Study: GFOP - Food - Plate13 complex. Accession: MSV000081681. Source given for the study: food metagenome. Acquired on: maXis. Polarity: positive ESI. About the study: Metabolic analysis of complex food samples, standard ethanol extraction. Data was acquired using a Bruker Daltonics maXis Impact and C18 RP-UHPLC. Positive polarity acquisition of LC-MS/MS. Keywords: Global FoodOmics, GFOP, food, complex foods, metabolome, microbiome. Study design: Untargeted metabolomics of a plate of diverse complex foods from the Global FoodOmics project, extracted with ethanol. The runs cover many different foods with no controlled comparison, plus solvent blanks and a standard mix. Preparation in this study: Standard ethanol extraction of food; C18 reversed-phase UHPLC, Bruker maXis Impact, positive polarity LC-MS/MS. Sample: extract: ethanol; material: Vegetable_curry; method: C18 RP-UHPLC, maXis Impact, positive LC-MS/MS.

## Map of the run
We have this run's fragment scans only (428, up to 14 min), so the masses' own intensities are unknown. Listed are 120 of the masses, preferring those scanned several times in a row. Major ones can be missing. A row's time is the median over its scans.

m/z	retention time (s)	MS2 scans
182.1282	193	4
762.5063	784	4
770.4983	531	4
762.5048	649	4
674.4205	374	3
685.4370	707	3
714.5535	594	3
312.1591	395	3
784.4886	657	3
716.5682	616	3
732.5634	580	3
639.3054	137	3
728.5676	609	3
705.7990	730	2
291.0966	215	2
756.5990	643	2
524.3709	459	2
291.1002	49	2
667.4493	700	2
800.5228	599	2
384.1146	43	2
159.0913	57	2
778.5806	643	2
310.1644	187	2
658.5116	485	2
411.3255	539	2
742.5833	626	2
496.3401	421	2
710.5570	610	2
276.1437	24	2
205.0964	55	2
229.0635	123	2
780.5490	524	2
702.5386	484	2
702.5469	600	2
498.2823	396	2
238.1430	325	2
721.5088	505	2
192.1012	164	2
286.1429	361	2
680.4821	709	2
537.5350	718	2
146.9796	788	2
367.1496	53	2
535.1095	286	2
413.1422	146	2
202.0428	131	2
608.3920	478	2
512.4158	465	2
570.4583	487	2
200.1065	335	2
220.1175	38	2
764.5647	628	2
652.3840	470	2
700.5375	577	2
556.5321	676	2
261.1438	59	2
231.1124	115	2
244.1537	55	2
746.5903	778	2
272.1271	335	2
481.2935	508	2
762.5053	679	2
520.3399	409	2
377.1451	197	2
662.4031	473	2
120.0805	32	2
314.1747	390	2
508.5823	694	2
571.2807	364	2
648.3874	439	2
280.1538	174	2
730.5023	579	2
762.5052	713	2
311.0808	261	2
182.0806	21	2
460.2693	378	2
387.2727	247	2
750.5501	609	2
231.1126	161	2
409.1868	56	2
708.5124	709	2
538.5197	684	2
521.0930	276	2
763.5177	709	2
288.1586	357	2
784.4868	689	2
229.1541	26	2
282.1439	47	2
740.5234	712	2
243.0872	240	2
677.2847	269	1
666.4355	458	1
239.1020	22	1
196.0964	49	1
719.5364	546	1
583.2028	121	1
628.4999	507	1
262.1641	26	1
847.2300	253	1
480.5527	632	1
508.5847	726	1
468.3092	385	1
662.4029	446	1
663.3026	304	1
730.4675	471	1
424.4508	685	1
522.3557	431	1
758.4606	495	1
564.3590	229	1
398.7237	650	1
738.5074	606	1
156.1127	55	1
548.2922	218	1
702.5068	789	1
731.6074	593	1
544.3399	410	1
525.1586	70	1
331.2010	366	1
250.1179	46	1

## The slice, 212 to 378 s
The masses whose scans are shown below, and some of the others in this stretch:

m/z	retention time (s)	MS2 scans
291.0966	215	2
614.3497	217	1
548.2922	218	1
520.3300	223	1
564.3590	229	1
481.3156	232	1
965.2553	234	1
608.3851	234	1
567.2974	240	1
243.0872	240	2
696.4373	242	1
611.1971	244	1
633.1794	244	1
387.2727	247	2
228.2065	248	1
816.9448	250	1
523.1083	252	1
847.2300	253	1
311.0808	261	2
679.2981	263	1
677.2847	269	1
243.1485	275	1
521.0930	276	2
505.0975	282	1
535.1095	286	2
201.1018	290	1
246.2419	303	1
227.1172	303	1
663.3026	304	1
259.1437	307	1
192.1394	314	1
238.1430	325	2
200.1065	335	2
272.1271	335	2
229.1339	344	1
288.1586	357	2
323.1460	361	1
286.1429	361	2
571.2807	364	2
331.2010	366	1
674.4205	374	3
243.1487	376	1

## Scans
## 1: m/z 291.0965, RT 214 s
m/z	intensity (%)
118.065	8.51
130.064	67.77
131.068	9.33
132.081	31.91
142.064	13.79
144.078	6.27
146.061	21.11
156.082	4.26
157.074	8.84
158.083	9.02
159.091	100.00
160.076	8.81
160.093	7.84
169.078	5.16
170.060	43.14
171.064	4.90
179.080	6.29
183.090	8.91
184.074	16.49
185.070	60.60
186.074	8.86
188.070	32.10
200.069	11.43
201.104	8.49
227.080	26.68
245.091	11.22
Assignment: Tentatively Malonyltryptophan, O=C(O)CC(=O)NC(Cc1c[nH]c2ccccc12)C(=O)O (C14H14N2O5, [M+H]+). Estimated probability 0.67. Likely class: Carboxylic acids and derivatives.
Peak assignments: m/z 245.091 C13H13N2O3+; m/z 227.080 C13H11N2O2+; m/z 200.069 C12H10NO2+; m/z 188.070 C11H10NO2+; m/z 185.070 C11H9N2O+; m/z 183.090 C12H11N2+; m/z 179.080 C9H11N2O2+; m/z 170.060 C11H8NO+; m/z 160.076 C10H10NO+; m/z 159.091 C10H11N2+; m/z 156.082 C11H10N+; m/z 142.064 C10H8N+; m/z 132.081 C9H10N+; m/z 130.064 C9H8N+; m/z 118.065 C8H8N+
Possible structures for C14H14N2O5 [M+H]+ (probability): Malonyltryptophan, O=C(O)CC(=O)NC(Cc1c[nH]c2ccccc12)C(=O)O 0.67; other 0.33

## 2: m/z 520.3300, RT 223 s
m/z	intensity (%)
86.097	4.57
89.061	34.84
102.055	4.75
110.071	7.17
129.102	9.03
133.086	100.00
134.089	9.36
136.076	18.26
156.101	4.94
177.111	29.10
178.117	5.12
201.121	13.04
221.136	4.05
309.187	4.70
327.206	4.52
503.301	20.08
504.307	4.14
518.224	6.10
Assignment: Likely undecaethylene glycol, OCCOCCOCCOCCOCCOCCOCCOCCOCCOCCOCCO (C22H46O12, [M+NH4]+). A better scan would help confirm this. Estimated probability 0.76.
Peak assignments: m/z 221.136 C10H21O5+ from *CCOCCOCCOCCOCCO; m/z 177.111 C8H17O4+ from *CCOCCOCCOCCO; m/z 156.101 C8H14NO2+; m/z 133.086 C6H13O3+ from *CCOCCOCCO
Possible structures for C22H46O12 [M+NH4]+ (probability): undecaethylene glycol, OCCOCCOCCOCCOCCOCCOCCOCCOCCOCCOCCO 0.76; other 0.24

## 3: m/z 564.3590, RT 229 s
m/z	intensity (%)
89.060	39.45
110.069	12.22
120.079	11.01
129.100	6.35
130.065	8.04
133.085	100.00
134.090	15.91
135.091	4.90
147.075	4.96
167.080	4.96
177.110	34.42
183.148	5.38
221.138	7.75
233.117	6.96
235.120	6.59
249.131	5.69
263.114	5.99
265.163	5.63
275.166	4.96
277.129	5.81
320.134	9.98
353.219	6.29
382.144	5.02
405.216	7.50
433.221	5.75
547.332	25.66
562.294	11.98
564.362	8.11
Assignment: Likely dodecaethylene glycol, OCCOCCOCCOCCOCCOCCOCCOCCOCCOCCOCCOCCO (C24H50O13, [M+NH4]+). Estimated probability 0.81.
Peak assignments: m/z 564.362 C24H54NO13+ (precursor); m/z 547.332 C24H51O13+; m/z 277.129 C12H21O7+; m/z 265.163 C12H25O6+ from *CCOCCOCCOCCOCCOCCO; m/z 249.131 C11H21O6+; m/z 233.117 C14H17O3+; m/z 221.138 C10H21O5+ from *CCOCCOCCOCCOCCO; m/z 133.085 C6H13O3+ from *CCOCCOCCO; m/z 89.060 C4H9O2+ from *CCOCCO
Possible structures for C24H50O13 [M+NH4]+ (probability): dodecaethylene glycol, OCCOCCOCCOCCOCCOCCOCCOCCOCCOCCOCCOCCO 0.81; COC(COCCOCCOCCOCCOCCOCCOCCOCCOCCOCCO)OC 0.03; other 0.16

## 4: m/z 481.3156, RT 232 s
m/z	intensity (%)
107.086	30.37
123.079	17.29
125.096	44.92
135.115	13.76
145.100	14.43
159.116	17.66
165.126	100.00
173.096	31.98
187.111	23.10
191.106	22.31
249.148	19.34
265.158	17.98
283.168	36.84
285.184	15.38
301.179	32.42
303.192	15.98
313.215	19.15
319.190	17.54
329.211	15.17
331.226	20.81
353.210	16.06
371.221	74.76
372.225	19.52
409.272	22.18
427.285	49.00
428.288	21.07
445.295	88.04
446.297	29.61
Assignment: [M+H]+ of C27H44O7; probably Ecdysterone, CC(C)(O)CCC(O)C(C)(O)C1CCC2(O)C3=CC(=O)C4CC(O)C(O)CC4(C)C3CCC12C or a near isomer. Estimated probability 0.74.
Peak assignments: m/z 445.295 C27H41O5+; m/z 427.285 C27H39O4+; m/z 409.272 C27H37O3+; m/z 331.226 C21H31O3+; m/z 319.190 C19H27O4+; m/z 249.148 C15H21O3+; m/z 191.106 C12H15O2+; m/z 187.111 C13H15O+; m/z 173.096 C12H13O+; m/z 165.126 C11H17O+; m/z 159.116 C12H15+; m/z 145.100 C11H13+; m/z 125.096 C8H13O+; m/z 123.079 C8H11O+; m/z 107.086 C8H11+

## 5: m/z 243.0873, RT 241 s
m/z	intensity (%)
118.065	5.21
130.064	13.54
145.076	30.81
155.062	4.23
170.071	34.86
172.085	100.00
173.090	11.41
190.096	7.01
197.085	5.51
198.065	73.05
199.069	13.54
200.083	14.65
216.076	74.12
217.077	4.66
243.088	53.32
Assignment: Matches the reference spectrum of lumichrome. Formula C12H10N4O2, ion [M+H]+, structure Cc1cc2nc3[nH]c(=O)[nH]c(=O)c3nc2cc1C.
Peak assignments: m/z 243.088 C12H11N4O2+ (precursor); m/z 216.076 C11H10N3O2+; m/z 200.083 C11H10N3O+; m/z 198.065 C11H8N3O+; m/z 172.085 C10H10N3+; m/z 170.071 C10H8N3+; m/z 145.076 C9H9N2+; m/z 130.064 C9H8N+; m/z 118.065 C8H8N+

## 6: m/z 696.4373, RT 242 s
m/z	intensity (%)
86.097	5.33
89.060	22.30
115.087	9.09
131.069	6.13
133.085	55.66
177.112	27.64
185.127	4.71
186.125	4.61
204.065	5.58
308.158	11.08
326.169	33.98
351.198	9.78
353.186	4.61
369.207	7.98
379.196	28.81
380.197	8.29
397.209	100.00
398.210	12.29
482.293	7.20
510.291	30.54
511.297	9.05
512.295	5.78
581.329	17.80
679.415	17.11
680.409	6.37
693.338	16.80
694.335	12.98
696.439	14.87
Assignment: Composition C30H66NO16+; not identified further. A better scan would help confirm this.

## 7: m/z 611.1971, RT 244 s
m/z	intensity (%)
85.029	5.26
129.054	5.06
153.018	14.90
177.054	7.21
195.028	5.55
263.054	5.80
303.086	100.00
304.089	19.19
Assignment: [M+H]+ of C28H34O15; a weak lead is Hesperidin, COc1ccc(C2CC(=O)c3c(O)cc(OC4OC(COC5OC(C)C(O)C(O)C5O)C(O)C(O)C4O)cc3O2)cc1O or something close to it. Estimated probability 0.52.
Peak assignments: m/z 303.086 C16H15O6+; m/z 263.054 C13H11O6+; m/z 195.028 C9H7O5+; m/z 177.054 C10H9O3+; m/z 153.018 C7H5O4+; m/z 129.054 C6H9O3+; m/z 85.029 C4H5O2+

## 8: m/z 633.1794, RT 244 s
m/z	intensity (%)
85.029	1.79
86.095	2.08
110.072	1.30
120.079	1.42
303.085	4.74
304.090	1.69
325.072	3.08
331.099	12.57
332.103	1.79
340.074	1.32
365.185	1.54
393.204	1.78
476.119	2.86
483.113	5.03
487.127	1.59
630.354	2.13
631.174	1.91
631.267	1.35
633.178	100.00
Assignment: Elutes with scan 7, and the two masses fit one molecule, C28H34O15, as [M+H]+ there and [M+Na]+ here. From this scan alone: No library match. No formula scored well. Small ions: 86.095 C5H12N+, 85.029 C4H5O2+.

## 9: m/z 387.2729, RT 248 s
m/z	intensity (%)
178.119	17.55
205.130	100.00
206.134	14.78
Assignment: Composition C20H36N4NaO2+; not identified further. Estimated probability 0.98.
Peak assignments: m/z 205.130 C10H18N2NaO+; m/z 178.119 C9H17NNaO+

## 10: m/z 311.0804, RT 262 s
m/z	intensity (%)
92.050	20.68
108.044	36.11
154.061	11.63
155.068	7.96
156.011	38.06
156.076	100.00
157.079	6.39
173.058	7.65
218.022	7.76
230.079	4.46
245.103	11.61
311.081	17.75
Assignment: Likely Sulfadimethoxine, COc1cc(NS(=O)(=O)c2ccc(N)cc2)nc(OC)n1 (C12H14N4O4S, [M+H]+). Estimated probability 0.79.
Peak assignments: m/z 311.081 C12H15N4O4S+ (precursor); m/z 245.103 C12H13N4O2+; m/z 218.022 C6H8N3O4S+ from *S(=O)(=O)Nc1cc(OC)nc(OC)n1; m/z 156.076 C6H10N3O2+ from *Nc1cc(OC)nc(OC)n1; m/z 156.011 C6H6NO2S+ from *S(=O)(=O)c1ccc(N)cc1; m/z 154.061 C6H8N3O2+ from *Nc1cc(OC)nc(OC)n1; m/z 108.044 C6H6NO+; m/z 92.050 C6H6N+ from *c1ccc(N)cc1
Possible structures for C12H14N4O4S [M+H]+ (probability): Sulfadimethoxine, COc1cc(NS(=O)(=O)c2ccc(N)cc2)nc(OC)n1 0.79; sulphamoprine, COc1cc(OC)nc(NS(=O)(=O)c2ccc(N)cc2)n1 0.09; Sulfadoxine, COc1ncnc(NS(=O)(=O)c2ccc(N)cc2)c1OC 0.05; other 0.07

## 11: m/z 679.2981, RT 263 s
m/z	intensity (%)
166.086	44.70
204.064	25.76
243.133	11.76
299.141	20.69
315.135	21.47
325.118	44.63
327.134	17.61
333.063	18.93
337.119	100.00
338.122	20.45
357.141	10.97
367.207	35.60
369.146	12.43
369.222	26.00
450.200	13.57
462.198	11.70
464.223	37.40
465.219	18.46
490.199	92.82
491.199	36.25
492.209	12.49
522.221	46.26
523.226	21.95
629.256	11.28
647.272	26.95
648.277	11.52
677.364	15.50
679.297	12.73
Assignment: Tentatively Hv-NCC-1, COC(=O)C1C(=O)c2c([nH]c(Cc3[nH]c(C=O)c(C)c3CCO)c2C)C1c1[nH]c(CC2NC(=O)C(C(O)CO)=C2C)c(C)c1CCC(=O)O (C35H42N4O10, [M+H]+). Estimated probability 0.65.
Peak assignments: m/z 679.297 C35H43N4O10+ (precursor); m/z 647.272 C34H39N4O9+; m/z 629.256 C34H37N4O8+; m/z 522.221 C28H32N3O7+; m/z 491.199 C24H31N2O9+; m/z 450.200 C25H28N3O5+; m/z 337.119 C19H17N2O4+; m/z 327.134 C18H19N2O4+; m/z 325.118 C18H17N2O4+; m/z 243.133 C11H19N2O4+; m/z 166.086 C9H12NO2+
Possible structures for C35H42N4O10 [M+H]+ (probability): Hv-NCC-1, COC(=O)C1C(=O)c2c([nH]c(Cc3[nH]c(C=O)c(C)c3CCO)c2C)C1c1[nH]c(CC2NC(=O)C(C(O)CO)=C2C)c(C)c1CCC(=O)O 0.65; other 0.35

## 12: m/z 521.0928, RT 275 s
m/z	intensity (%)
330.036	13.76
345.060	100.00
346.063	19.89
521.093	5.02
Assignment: [M+H]+ of C23H20O14; a weak lead is COc1c(-c2ccc(OC3OC(C(=O)O)C(O)C(O)C3O)c(O)c2)oc2cc3c(c(O)c2c1=O)OCO3 or something close to it. Estimated probability 0.51.
Peak assignments: m/z 521.093 C23H21O14+ (precursor); m/z 345.060 C17H13O8+
Possible structures for C23H20O14 [M+H]+ (probability): COc1c(-c2ccc(OC3OC(C(=O)O)C(O)C(O)C3O)c(O)c2)oc2cc3c(c(O)c2c1=O)OCO3 0.24; other 0.76

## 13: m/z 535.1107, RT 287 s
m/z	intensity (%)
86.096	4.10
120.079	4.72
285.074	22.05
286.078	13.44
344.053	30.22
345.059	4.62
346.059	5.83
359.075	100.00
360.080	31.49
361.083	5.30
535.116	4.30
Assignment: Ion C24H23O14+, likely [M+H]+ of C24H22O14; structure open. Estimated probability 0.97. Likely class: Flavonoids.
Peak assignments: m/z 359.075 C18H15O8+; m/z 345.059 C17H13O8+; m/z 285.074 C16H13O5+
Possible structures for C24H22O14 [M+H]+ (probability): COc1cc(-c2oc3cc4c(c(O)c3c(=O)c2OC)OCO4)ccc1OC1OC(C(=O)O)C(O)C(O)C1O 0.13; other 0.87

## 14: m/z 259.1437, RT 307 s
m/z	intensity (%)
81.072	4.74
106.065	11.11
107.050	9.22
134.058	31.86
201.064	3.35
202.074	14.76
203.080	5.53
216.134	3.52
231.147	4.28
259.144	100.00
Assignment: Ion C15H19N2O2+, likely [M+H]+ of C15H18N2O2; structure open. Estimated probability 0.93.
Peak assignments: m/z 259.144 C15H19N2O2+ (precursor); m/z 231.147 C14H19N2O+; m/z 201.064 C11H9N2O2+; m/z 107.050 C7H7O+; m/z 106.065 C7H8N+

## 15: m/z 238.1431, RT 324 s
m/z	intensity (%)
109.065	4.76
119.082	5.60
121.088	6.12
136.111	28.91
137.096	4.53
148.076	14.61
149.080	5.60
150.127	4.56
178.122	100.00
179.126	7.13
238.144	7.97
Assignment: Ion C13H20NO3+, likely [M+H]+ of C13H19NO3; structure open. Estimated probability 0.85.
Peak assignments: m/z 238.144 C13H20NO3+ (precursor); m/z 178.122 C11H16NO+; m/z 150.127 C10H16N+; m/z 148.076 C9H10NO+; m/z 137.096 C9H13O+; m/z 136.111 C9H14N+; m/z 109.065 C7H9O+

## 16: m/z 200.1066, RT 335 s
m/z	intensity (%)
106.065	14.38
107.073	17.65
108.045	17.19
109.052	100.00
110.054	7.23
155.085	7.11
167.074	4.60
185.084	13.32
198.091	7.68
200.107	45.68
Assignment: Ion C13H14NO+, likely [M+H]+ of C13H13NO; structure open. Estimated probability 0.98.
Peak assignments: m/z 200.107 C13H14NO+ (precursor); m/z 155.085 C12H11+; m/z 108.045 C6H6NO+; m/z 106.065 C7H8N+

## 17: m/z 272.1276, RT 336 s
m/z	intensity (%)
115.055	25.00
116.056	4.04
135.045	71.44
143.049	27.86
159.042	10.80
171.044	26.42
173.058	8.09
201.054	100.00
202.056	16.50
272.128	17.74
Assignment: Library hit: Piperyline; C16H17NO3; [M+H]+; O=C(C=CC=Cc1ccc2c(c1)OCO2)N1CCCC1.
Peak assignments: m/z 272.128 C16H18NO3+ (precursor); m/z 201.054 C12H9O3+ from *C(=O)C=CC=Cc1ccc2c(c1)OCO2; m/z 171.044 C11H7O2+; m/z 143.049 C10H7O+; m/z 115.055 C9H7+

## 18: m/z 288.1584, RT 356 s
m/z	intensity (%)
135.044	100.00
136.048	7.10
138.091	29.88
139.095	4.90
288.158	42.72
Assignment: Putatively Piperanine (C17H21NO3, [M+H]+): O=C(C=CCCc1ccc2c(c1)OCO2)N1CCCCC1.
Peak assignments: m/z 288.158 C17H22NO3+ (precursor); m/z 138.091 C8H12NO+ from *C=CC(=O)N1CCCCC1; m/z 135.044 C8H7O2+ methylenedioxybenzyl or methoxybenzoyl

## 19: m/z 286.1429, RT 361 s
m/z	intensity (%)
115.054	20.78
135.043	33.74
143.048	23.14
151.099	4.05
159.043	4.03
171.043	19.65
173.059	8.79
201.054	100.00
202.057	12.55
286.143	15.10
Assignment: Neutral formula C17H19NO3 ([M+H]+); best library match Piperine, SMILES c1(C=CC=CC(=O)N2CCCCC2)ccc2c(c1)OCO2.
Peak assignments: m/z 286.143 C17H20NO3+ (precursor); m/z 201.054 C12H9O3+ from *C(=O)C=CC=Cc1ccc2c(c1)OCO2; m/z 173.059 C11H9O2+ from *C=CC=Cc1ccc2c(c1)OCO2; m/z 171.043 C11H7O2+; m/z 159.043 C10H7O2+; m/z 143.048 C10H7O+; m/z 135.043 C8H7O2+; m/z 115.054 C9H7+

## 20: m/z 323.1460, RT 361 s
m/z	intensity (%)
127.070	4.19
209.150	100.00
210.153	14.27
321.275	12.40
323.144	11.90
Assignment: Ion C15H24NaO6+, likely [M+Na]+ of C15H24O6; structure open. A better scan would help confirm this. Estimated probability 0.72.
Peak assignments: m/z 323.144 C15H24NaO6+ (precursor); m/z 209.150 C11H22NaO2+
Possible structures for C15H24O6 [M+Na]+ (probability): 2-[2-(2-prop-2-enoyloxypropoxy)propoxy]propyl prop-2-enoate, C=CC(=O)OCC(C)OCC(C)OCC(C)OC(=O)C=C 0.10; C=CC(=O)OC(C)COCC(C)OCC(C)OC(=O)C=C 0.03; other 0.87

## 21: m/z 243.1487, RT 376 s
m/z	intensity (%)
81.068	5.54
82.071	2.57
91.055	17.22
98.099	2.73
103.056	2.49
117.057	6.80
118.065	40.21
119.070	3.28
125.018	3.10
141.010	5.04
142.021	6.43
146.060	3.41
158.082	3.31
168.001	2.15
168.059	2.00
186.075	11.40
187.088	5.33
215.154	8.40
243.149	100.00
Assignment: Ion formula probably C15H19N2O+. The call may need more than this one scan. Estimated probability 0.55.
Peak assignments: m/z 243.149 C15H19N2O+ (precursor); m/z 215.154 C14H19N2+; m/z 187.088 C11H11N2O+; m/z 146.060 C9H8NO+; m/z 118.065 C8H8N+; m/z 91.055 C7H7+

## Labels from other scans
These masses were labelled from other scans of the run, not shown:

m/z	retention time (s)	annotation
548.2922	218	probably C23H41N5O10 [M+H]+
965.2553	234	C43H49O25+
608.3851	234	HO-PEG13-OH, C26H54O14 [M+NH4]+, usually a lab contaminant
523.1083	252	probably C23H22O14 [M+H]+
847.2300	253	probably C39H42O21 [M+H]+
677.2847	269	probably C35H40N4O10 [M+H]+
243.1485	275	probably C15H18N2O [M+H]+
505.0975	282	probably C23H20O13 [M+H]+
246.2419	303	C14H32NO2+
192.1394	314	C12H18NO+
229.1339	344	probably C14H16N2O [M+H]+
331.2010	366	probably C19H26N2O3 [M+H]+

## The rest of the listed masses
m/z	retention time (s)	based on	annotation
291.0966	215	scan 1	tentatively Malonyltryptophan, C14H14N2O5 [M+H]+
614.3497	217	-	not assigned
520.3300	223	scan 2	likely undecaethylene glycol, C22H46O12 [M+NH4]+, usually a lab contaminant
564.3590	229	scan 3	likely dodecaethylene glycol, C24H50O13 [M+NH4]+, usually a lab contaminant
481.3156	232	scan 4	likely Ecdysterone or an isomer, C27H44O7 [M+H]+
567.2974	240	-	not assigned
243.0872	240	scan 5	putatively lumichrome, C12H10N4O2 [M+H]+
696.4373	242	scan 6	probably C30H66NO16+
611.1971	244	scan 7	tentatively Hesperidin or an isomer, C28H34O15 [M+H]+
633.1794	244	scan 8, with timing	probably [M+Na]+ of the molecule that gives 611.1971 (tentatively Hesperidin or an isomer)
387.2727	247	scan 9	C20H36N4NaO2+
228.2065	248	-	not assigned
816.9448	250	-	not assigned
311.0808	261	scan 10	likely Sulfadimethoxine, C12H14N4O4S [M+H]+, often an added standard
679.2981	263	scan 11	tentatively Hv-NCC-1, C35H42N4O10 [M+H]+
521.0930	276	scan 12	tentatively COc1c(-c2ccc(OC3OC(C(=O)O)C(O)C(O)C3O)c(O)c2)oc2cc3c(c(O)c2c1=O)OCO3 or an isomer, C23H20O14 [M+H]+
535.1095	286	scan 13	probably C24H22O14 [M+H]+
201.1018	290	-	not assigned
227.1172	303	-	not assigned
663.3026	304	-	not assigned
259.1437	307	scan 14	probably C15H18N2O2 [M+H]+
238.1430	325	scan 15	probably C13H19NO3 [M+H]+
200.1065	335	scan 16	probably C13H13NO [M+H]+
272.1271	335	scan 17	putatively Piperyline, C16H17NO3 [M+H]+
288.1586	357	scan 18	putatively Piperanine, C17H21NO3 [M+H]+
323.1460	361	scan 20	probably C15H24O6 [M+Na]+
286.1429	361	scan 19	putatively Piperine, C17H19NO3 [M+H]+
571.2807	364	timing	probably [2M+H]+ of the molecule that gives 286.1429 (putatively Piperine)
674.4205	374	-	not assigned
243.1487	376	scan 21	tentatively C15H19N2O+

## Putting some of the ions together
- At 244 s, 2 masses probably come from one molecule, tentatively Hesperidin or an isomer (C28H34O15): 611.1971 [M+H]+ and 633.1794 [M+Na]+.
- At 361 s, 2 masses probably come from one molecule, putatively Piperine (C17H19NO3): 286.1429 [M+H]+ and 571.2807 [2M+H]+.